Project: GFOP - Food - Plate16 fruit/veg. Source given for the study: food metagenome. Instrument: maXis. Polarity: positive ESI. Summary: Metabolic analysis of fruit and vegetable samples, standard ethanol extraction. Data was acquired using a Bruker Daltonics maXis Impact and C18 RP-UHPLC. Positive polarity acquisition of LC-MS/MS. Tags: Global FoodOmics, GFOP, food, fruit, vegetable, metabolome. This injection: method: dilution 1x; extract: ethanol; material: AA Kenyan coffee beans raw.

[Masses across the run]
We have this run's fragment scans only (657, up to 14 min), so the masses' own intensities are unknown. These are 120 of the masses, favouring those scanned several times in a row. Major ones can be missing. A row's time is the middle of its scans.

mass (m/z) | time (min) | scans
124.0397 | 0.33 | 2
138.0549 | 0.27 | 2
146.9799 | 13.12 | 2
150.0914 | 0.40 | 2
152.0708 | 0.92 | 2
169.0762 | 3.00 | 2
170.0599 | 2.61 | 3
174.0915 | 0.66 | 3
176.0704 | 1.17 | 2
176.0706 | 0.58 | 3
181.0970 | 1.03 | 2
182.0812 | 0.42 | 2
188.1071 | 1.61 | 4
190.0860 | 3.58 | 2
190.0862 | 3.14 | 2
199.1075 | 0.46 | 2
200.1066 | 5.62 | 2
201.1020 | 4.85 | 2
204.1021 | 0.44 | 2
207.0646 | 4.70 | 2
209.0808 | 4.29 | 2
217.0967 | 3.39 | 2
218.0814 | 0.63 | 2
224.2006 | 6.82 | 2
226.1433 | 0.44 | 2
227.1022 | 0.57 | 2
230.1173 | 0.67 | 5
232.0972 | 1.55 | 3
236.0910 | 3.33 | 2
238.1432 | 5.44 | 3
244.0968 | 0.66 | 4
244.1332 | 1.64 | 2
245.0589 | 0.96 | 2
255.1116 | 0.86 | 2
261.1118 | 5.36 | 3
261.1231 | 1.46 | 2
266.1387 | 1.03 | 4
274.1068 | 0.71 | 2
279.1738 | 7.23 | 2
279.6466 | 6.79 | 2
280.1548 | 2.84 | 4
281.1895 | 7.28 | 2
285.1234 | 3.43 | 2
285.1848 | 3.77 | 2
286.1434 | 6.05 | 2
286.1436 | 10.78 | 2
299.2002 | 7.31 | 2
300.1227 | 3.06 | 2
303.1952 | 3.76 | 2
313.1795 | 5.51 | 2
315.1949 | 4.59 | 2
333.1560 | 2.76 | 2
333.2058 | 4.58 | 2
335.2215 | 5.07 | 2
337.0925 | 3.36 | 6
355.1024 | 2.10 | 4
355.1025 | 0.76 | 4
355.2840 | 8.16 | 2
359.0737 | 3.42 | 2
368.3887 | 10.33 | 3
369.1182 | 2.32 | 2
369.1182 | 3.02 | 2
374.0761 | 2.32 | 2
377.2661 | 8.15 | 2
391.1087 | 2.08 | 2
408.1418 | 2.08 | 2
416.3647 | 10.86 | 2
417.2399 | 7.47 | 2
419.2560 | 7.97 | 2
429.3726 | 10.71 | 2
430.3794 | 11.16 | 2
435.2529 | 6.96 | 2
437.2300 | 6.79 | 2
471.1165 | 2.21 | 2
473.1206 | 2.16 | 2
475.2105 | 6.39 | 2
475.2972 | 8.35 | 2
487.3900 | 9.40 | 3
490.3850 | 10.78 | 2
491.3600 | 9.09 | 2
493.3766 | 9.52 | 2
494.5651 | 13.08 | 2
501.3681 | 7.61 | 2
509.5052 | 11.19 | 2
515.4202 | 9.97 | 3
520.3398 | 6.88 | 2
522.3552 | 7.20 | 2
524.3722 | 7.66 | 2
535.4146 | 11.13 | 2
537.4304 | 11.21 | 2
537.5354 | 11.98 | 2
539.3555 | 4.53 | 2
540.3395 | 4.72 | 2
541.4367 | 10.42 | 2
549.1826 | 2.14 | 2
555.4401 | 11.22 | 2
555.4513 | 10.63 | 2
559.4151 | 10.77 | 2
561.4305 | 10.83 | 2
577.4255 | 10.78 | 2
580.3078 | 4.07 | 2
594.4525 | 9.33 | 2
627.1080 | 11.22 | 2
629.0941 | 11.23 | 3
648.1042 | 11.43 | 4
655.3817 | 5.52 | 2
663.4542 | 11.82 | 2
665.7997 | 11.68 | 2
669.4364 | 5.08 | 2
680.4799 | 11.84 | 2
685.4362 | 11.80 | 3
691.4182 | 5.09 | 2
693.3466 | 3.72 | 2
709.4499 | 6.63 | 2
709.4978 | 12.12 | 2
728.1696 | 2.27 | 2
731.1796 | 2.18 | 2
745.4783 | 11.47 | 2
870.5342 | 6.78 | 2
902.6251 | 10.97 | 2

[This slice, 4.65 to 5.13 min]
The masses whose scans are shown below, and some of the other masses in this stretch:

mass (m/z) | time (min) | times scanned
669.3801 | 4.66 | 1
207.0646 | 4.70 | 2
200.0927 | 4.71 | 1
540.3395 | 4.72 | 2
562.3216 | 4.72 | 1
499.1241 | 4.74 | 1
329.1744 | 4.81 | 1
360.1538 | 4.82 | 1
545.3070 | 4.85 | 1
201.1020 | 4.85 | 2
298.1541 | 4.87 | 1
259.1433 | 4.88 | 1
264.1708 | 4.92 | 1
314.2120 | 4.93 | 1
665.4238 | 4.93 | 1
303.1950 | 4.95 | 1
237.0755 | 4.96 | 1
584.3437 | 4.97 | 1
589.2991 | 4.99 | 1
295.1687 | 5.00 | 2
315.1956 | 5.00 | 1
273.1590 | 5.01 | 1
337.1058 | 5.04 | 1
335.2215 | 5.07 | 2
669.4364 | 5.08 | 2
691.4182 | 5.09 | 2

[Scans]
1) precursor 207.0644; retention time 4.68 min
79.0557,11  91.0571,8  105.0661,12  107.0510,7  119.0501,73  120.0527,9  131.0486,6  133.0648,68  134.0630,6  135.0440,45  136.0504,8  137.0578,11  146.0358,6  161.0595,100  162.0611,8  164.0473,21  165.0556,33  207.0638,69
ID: Neutral losses: CH2O2 to 161.0595, C2H2O3 to 133.0648. Small ions: 105.0661 C3H9N2O2+. No confident formula. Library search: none.

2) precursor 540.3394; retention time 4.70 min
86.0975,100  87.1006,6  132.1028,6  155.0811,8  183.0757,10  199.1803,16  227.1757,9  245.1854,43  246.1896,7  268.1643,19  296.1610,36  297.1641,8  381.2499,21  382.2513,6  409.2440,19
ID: Ion C26H46N5O7+, likely [M+H]+ of C26H45N5O7; structure open.
Annotated peaks: m/z 132.1028 C6H14NO2+ | m/z 155.0811 C7H11N2O2+ | m/z 183.0757 C8H11N2O3+ | m/z 199.1803 C11H23N2O+ | m/z 227.1757 C12H23N2O2+ | m/z 245.1854 C12H25N2O3+ | m/z 296.1610 C14H22N3O4+ | m/z 381.2499 C19H33N4O4+ | m/z 409.2440 C20H33N4O5+

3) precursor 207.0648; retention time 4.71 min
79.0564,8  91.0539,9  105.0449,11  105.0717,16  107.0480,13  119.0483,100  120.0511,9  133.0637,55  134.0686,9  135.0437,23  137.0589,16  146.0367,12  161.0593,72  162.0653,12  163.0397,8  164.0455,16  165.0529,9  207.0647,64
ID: Ion formula probably C11H11O4+. This spectrum alone may not be enough to confirm it.
Annotated peaks: m/z 91.0539 C7H7+ | m/z 119.0483 C8H7O+ (C3H4O3 lost) | m/z 135.0437 C8H7O2+ (C3H4O2 lost) | m/z 137.0589 C8H9O2+ (C3H2O2 lost) | m/z 146.0367 C9H6O2+• | m/z 161.0593 C10H9O2+ (CH2O2 lost) | m/z 163.0397 C9H7O3+ (C2H4O lost) | m/z 207.0647 C11H11O4+ (precursor)

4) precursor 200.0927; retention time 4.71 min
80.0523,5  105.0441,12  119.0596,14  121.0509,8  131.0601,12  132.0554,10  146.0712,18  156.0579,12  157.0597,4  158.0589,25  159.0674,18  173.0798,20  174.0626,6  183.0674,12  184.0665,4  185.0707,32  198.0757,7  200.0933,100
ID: The ion is C10H10N5+.
Annotated peaks: m/z 105.0441 C6H5N2+ (C4H5N3 lost) | m/z 119.0596 C7H7N2+ (C3H3N3 lost) | m/z 121.0509 C5H5N4+ (C5H5N lost) | m/z 131.0601 C8H7N2+ (C2H3N3 lost) | m/z 132.0554 C7H6N3+ (C3H4N2 lost) | m/z 146.0712 C8H8N3+ (C2H2N2 lost) | m/z 158.0589 C8H6N4+• | m/z 159.0674 C8H7N4+ (C2H3N lost) | m/z 183.0674 C10H7N4+ (NH3 lost) | m/z 185.0707 C9H7N5+• | m/z 200.0933 C10H10N5+ (precursor)

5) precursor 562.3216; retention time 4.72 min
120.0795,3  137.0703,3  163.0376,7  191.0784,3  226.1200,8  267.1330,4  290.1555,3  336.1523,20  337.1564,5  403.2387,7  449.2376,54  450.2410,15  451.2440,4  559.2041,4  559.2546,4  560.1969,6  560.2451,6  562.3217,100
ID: Appears at about the same time as scan 2, and the two masses fit one molecule, C26H45N5O7, as [M+H]+ there and [M+Na]+ here. The ion is then C26H45N5NaO7+.
Annotated peaks: m/z 137.0703 C7H9N2O+ | m/z 226.1200 C13H17NNaO+ | m/z 449.2376 C20H34N4NaO6+ | m/z 562.3217 C26H45N5NaO7+ (precursor)

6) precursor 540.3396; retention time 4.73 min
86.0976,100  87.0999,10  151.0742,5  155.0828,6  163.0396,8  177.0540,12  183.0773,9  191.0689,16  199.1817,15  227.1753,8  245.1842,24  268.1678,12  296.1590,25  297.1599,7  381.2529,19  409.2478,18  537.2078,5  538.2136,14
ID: Ion C26H46N5O7+, likely [M+H]+ of C26H45N5O7; structure open.

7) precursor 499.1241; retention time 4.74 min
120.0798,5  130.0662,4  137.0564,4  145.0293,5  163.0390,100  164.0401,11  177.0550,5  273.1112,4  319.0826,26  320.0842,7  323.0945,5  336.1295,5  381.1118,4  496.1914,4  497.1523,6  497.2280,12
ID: The ion is C25H23O11+.
Possible structures (probability): Isochlorogenic acid A, O=C(C=Cc1ccc(O)c(O)c1)OC1CC(O)(C(=O)O)CC(OC(=O)C=Cc2ccc(O)c(O)c2)C1O as [M+H-H2O]+, p=0.10 | 3,4-Dicaffeoyl-1,5-quinolactone, O=C(C=Cc1ccc(O)c(O)c1)OC1CC2(O)CC(OC2=O)C1OC(=O)C=Cc1ccc(O)c(O)c1 as [M+H]+, p=0.10 | Cynarin, O=C(C=Cc1ccc(O)c(O)c1)OC1CC(OC(=O)C=Cc2ccc(O)c(O)c2)(C(=O)O)CC(O)C1O as [M+H-H2O]+, p=0.07 | 3,4-di-O-caffeoylquinic acid, O=C(C=Cc1ccc(O)c(O)c1)OC1CC(O)(C(=O)O)CC(O)C1OC(=O)C=Cc1ccc(O)c(O)c1 as [M+H-H2O]+, p=0.05 | O=C(C=Cc1ccc(O)c(O)c1)OC1CCC(OC(=O)C=Cc2ccc(O)c(O)c2)(C(=O)O)C(O)C1O as [M+H-H2O]+, p=0.04 | something else, p=0.64
Annotated peaks: m/z 145.0293 C9H5O2+ | m/z 163.0390 C9H7O3+ | m/z 177.0550 C10H9O3+ | m/z 273.1112 C16H17O4+ | m/z 319.0826 C16H15O7+

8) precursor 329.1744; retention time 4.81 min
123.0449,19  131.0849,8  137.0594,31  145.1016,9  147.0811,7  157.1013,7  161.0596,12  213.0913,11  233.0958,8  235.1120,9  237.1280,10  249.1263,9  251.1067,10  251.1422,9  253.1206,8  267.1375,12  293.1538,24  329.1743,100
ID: Ion C20H25O4+, likely [M+H]+ of C20H24O4; structure open.
Annotated peaks: m/z 123.0449 C7H7O2+ | m/z 131.0849 C10H11+ | m/z 137.0594 C8H9O2+ | m/z 145.1016 C11H13+ | m/z 147.0811 C10H11O+ | m/z 157.1013 C12H13+ | m/z 161.0596 C10H9O2+ | m/z 213.0913 C14H13O2+ | m/z 233.0958 C17H13O+ | m/z 235.1120 C17H15O+ | m/z 237.1280 C17H17O+ (C3H8O3 lost) | m/z 251.1067 C17H15O2+ | m/z 251.1422 C18H19O+ (C2H6O3 lost) | m/z 267.1375 C18H19O2+ (C2H6O2 lost) | m/z 293.1538 C20H21O2+ (2 H2O lost) | m/z 329.1743 C20H25O4+ (precursor)

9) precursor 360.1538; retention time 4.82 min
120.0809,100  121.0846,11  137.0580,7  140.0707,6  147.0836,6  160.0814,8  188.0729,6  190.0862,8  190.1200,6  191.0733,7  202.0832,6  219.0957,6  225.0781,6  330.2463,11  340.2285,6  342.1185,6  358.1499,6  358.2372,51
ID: Small ions: 140.0707 C7H10NO2+, 120.0809 C8H10N+. No confident formula. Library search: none.

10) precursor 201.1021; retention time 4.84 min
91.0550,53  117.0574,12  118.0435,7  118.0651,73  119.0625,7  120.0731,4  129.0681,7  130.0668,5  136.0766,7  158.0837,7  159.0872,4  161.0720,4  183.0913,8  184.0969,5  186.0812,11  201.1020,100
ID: Ion C12H13N2O+, likely [M+H]+ of C12H12N2O; structure open.
Possible structures for C12H12N2O [M+H]+ (probability): 4-benzylidene-2-ethyl-1H-imidazol-5-one, CCC1=NC(=Cc2ccccc2)C(=O)N1, p=0.34 | 2-benzylidene-5-methyliminopyrrolidin-3-one, CN=C1CC(=O)C(=Cc2ccccc2)N1, p=0.12 | 5-benzylidene-2,3-dimethylimidazol-4-one, CC1=NC(=Cc2ccccc2)C(=O)N1C, p=0.05 | something else, p=0.49
Annotated peaks: m/z 91.0550 C7H7+ | m/z 117.0574 C8H7N+• | m/z 118.0651 C8H8N+ (C4H5NO lost) | m/z 136.0766 C8H10NO+ (C4H3N lost) | m/z 158.0837 C10H10N2+• | m/z 161.0720 C9H9N2O+ (C3H4 lost) | m/z 183.0913 C12H11N2+ (H2O lost) | m/z 201.1020 C12H13N2O+ (precursor)

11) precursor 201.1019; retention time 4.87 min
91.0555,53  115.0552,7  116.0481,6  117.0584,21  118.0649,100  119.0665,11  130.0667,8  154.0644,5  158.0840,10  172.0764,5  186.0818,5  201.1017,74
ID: Ion formula probably C12H13N2O+. This spectrum alone may not be enough to confirm it.
Possible structures for C12H12N2O [M+H]+ (probability): 4-benzylidene-2-ethyl-1H-imidazol-5-one, CCC1=NC(=Cc2ccccc2)C(=O)N1, p=0.24 | 2-benzylidene-5-methyliminopyrrolidin-3-one, CN=C1CC(=O)C(=Cc2ccccc2)N1, p=0.09 | 5-benzylidene-2,3-dimethylimidazol-4-one, CC1=NC(=Cc2ccccc2)C(=O)N1C, p=0.04 | something else, p=0.63
Annotated peaks: m/z 115.0552 C9H7+ (C3H6N2O lost) | m/z 118.0649 C8H8N+ (C4H5NO lost) | m/z 154.0644 C11H8N+ (CH5NO lost) | m/z 158.0840 C10H10N2+• | m/z 172.0764 C11H10NO+ (CH3N lost) | m/z 201.1017 C12H13N2O+ (precursor)

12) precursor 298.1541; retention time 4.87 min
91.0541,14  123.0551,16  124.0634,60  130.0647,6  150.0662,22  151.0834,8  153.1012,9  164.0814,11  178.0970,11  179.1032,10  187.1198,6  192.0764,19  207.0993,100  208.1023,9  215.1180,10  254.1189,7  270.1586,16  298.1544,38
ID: Neutral losses: CO to 270.1586. Small ions: 130.0647 C9H8N+, 91.0541 C7H7+. No confident formula. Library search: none.

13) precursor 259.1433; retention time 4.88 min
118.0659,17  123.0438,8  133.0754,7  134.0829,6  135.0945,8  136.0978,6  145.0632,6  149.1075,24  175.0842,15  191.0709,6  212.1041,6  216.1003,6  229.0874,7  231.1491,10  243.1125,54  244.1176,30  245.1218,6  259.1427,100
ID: Neutral losses: CO to 231.1491. Small ions: 149.1075 C9H13N2+. No confident formula. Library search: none.

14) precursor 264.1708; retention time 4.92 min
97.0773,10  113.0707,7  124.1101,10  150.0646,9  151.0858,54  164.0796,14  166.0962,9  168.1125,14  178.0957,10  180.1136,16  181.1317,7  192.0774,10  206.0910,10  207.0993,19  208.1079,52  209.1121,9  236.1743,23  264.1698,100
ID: Ion formula probably C14H22N3O2+.
Annotated peaks: m/z 113.0707 C5H9N2O+ | m/z 151.0858 C8H11N2O+ | m/z 168.1125 C8H14N3O+ (C6H8O lost) | m/z 180.1136 C9H14N3O+ (C5H8O lost) | m/z 192.0774 C9H10N3O2+ (C5H12 lost) | m/z 208.1079 C10H14N3O2+ (C4H8 lost) | m/z 264.1698 C14H22N3O2+ (precursor)

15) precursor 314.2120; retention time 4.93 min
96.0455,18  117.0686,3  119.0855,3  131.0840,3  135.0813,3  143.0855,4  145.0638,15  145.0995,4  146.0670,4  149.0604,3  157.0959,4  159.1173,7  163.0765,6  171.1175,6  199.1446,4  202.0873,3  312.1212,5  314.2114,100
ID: Small ions: 171.1175 C13H15+, 159.1173 C12H15+, 143.0855 C11H11+, 119.0855 C9H11+. No confident formula. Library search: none.

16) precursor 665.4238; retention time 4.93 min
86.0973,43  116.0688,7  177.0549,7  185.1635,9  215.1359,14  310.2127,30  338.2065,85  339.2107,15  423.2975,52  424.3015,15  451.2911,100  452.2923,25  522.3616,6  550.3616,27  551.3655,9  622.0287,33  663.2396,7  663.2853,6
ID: Ion C33H57N6O8+, likely [M+H]+ of C33H56N6O8; structure open.
Annotated peaks: m/z 86.0973 C5H12N+ | m/z 177.0549 C10H9O3+ | m/z 310.2127 C16H28N3O3+ | m/z 423.2975 C22H39N4O4+ | m/z 451.2911 C23H39N4O5+

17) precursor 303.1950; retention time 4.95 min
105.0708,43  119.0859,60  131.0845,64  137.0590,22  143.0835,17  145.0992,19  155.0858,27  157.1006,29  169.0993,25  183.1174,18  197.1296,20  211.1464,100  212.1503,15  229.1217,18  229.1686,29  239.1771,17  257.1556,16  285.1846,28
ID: Neutral losses: H2O to 285.1846. Small ions: 157.1006 C12H13+, 155.0858 C12H11+, 119.0859 C9H11+. No confident formula. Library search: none.

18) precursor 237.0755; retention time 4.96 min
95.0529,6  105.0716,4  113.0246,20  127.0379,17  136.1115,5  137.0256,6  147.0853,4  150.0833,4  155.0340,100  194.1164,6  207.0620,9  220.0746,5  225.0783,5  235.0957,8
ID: Ion formula probably C12H13O5+. Another ion of the same compound would help confirm this.
Annotated peaks: m/z 155.0340 C7H7O4+ (C5H6O lost)

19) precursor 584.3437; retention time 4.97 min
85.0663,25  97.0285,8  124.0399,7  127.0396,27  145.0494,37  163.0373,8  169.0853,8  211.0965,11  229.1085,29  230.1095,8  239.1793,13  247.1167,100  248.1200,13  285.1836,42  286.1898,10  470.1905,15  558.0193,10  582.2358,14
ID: Ion C30H50NO10+, likely [M+NH4]+ of C30H46O10; structure open. Class: Prenol lipids.
Possible structures for C30H46O10 [M+NH4]+ (probability): C=C1C2CCC3C4(C)CC(OC5OC(CO)C(O)C(O)C5OC(=O)CC(C)C)CC(C(=O)O)C4CCC3(C2)C1O, p=0.50 | C=C1C2CCC3C4(C)CC(OC5OC(COC(=O)CC(C)C)C(O)C(O)C5O)CC(C(=O)O)C4CCC3(C2)C1O, p=0.13 | something else, p=0.37
Annotated peaks: m/z 97.0285 C5H5O2+ | m/z 127.0396 C6H7O3+ | m/z 145.0494 C6H9O4+ | m/z 169.0853 C9H13O3+ | m/z 211.0965 C11H15O4+ | m/z 239.1793 C18H23+ | m/z 247.1167 C11H19O6+

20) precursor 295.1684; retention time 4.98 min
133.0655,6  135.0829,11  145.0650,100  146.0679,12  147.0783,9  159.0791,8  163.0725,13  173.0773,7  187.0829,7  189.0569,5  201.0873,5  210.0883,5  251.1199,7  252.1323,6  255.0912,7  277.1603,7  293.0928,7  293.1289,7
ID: Ion formula probably C20H23O2+.
Annotated peaks: m/z 133.0655 C9H9O+ | m/z 145.0650 C10H9O+

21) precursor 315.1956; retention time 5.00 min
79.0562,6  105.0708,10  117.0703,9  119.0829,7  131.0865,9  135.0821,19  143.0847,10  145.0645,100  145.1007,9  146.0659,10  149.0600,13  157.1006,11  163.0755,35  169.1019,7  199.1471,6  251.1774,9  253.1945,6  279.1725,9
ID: Likely Kahweol, CC12C=Cc3occc3C1CCC13CC(CCC12)C(O)(CO)C3 (C20H26O3, [M+H]+).
Possible structures for C20H26O3 [M+H]+ (probability): Kahweol, CC12C=Cc3occc3C1CCC13CC(CCC12)C(O)(CO)C3, p=0.76 | something else, p=0.24
Annotated peaks: m/z 105.0708 C8H9+ | m/z 117.0703 C9H9+ | m/z 131.0865 C10H11+ | m/z 143.0847 C11H11+ | m/z 145.0645 C10H9O+ | m/z 145.1007 C11H13+ | m/z 149.0600 C9H9O2+ | m/z 157.1006 C12H13+ | m/z 163.0755 C10H11O2+ | m/z 169.1019 C13H13+ | m/z 253.1945 C19H25+ (CH2O3 lost)

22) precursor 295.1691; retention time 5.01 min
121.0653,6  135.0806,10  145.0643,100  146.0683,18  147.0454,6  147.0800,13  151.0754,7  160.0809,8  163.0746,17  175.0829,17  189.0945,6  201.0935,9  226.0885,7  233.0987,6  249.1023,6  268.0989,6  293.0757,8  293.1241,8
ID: The ion is C20H23O2+.
Annotated peaks: m/z 121.0653 C8H9O+ | m/z 135.0806 C9H11O+ | m/z 145.0643 C10H9O+ | m/z 147.0800 C10H11O+ | m/z 151.0754 C9H11O2+ | m/z 163.0746 C10H11O2+

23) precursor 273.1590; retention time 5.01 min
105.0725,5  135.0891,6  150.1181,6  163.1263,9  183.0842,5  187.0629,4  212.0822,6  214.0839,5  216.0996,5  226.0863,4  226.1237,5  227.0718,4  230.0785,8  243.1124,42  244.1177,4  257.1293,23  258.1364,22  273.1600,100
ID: Ion formula probably C16H21N2O2+.
Annotated peaks: m/z 187.0629 C11H9NO2+• | m/z 226.1237 C15H16NO+ (CH5NO lost) | m/z 243.1124 C14H15N2O2+ (C2H6 lost) | m/z 257.1293 C15H17N2O2+ (CH4 lost) | m/z 258.1364 C15H18N2O2+• | m/z 273.1600 C16H21N2O2+ (precursor)

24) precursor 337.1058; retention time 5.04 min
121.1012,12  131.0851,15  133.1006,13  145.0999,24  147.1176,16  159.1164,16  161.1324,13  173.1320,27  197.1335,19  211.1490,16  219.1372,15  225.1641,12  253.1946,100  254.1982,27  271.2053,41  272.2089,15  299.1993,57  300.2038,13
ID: Small ions: 159.1164 C12H15+, 147.1176 C11H15+, 133.1006 C10H13+, 131.0851 C10H11+, 121.1012 C9H13+. No confident formula. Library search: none.

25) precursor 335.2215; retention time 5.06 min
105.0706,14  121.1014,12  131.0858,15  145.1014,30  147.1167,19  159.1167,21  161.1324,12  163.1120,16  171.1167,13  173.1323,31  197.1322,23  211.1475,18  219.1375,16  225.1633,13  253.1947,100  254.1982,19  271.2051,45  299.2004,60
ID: The ion is C20H31O4+.
Annotated peaks: m/z 105.0706 C8H9+ | m/z 121.1014 C9H13+ | m/z 131.0858 C10H11+ | m/z 145.1014 C11H13+ | m/z 147.1167 C11H15+ | m/z 159.1167 C12H15+ | m/z 161.1324 C12H17+ | m/z 163.1120 C11H15O+ | m/z 171.1167 C13H15+ | m/z 173.1323 C13H17+ | m/z 219.1375 C14H19O2+ | m/z 225.1633 C17H21+ | m/z 253.1947 C19H25+ | m/z 271.2051 C19H27O+ (CH2O2 + H2O lost) | m/z 299.2004 C20H27O2+ (2 H2O lost)

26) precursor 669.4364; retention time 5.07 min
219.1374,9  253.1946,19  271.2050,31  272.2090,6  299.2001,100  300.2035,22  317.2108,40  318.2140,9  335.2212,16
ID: The ion is C40H61O8+.
Annotated peaks: m/z 219.1374 C14H19O2+ | m/z 253.1946 C19H25+ | m/z 271.2050 C19H27O+ | m/z 299.2001 C20H27O2+ | m/z 317.2108 C20H29O3+ | m/z 335.2212 C20H31O4+

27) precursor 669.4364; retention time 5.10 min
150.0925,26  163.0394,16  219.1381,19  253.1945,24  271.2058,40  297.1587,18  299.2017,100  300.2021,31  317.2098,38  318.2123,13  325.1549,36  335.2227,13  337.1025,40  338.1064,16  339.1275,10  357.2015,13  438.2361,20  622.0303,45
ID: The ion is C40H61O8+.

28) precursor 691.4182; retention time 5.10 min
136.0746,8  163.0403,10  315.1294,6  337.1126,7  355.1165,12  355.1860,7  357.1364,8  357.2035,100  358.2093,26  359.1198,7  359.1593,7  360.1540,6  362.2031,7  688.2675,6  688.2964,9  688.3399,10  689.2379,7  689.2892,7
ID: The ion is C40H60NaO8+. Another ion of the same compound would help confirm this.
Annotated peaks: m/z 357.2035 C20H30NaO4+

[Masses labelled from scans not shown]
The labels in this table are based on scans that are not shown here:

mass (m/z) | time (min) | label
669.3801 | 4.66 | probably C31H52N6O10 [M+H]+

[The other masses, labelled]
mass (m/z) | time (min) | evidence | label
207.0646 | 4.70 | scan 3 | tentatively C11H11O4+
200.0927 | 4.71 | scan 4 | C10H10N5+
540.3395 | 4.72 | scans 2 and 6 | probably C26H45N5O7 [M+H]+
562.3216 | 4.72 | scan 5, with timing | probably [M+Na]+ of the molecule that gives 540.3395 (C26H45N5O7)
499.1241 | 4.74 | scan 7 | C25H23O11+
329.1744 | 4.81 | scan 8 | probably C20H24O4 [M+H]+
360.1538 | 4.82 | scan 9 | unassigned
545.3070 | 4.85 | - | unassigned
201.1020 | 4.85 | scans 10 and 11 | probably C12H12N2O [M+H]+
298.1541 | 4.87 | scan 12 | unassigned
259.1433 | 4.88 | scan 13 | unassigned
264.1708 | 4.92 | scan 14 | tentatively C14H22N3O2+
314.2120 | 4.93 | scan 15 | unassigned
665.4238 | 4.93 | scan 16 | probably C33H56N6O8 [M+H]+
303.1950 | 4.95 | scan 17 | unassigned
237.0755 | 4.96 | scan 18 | tentatively C12H13O5+
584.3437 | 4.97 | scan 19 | probably C30H46O10 [M+NH4]+
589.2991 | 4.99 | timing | probably [M+Na]+ of the molecule that gives 584.3437 (C30H46O10)
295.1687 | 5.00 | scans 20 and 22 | tentatively C20H23O2+
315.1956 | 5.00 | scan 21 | likely Kahweol, C20H26O3 [M+H]+
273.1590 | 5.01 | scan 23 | tentatively C16H21N2O2+
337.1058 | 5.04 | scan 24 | unassigned
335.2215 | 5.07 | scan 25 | C20H31O4+
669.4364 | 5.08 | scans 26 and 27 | C40H61O8+
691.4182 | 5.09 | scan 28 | probably C40H60NaO8+

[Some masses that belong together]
- At 4.72 min, 2 masses probably come from one molecule, C26H45N5O7: 540.3395 [M+H]+ and 562.3216 [M+Na]+.
- At 4.97 min, 2 masses probably come from one molecule, C30H46O10: 584.3437 [M+NH4]+ and 589.2991 [M+Na]+.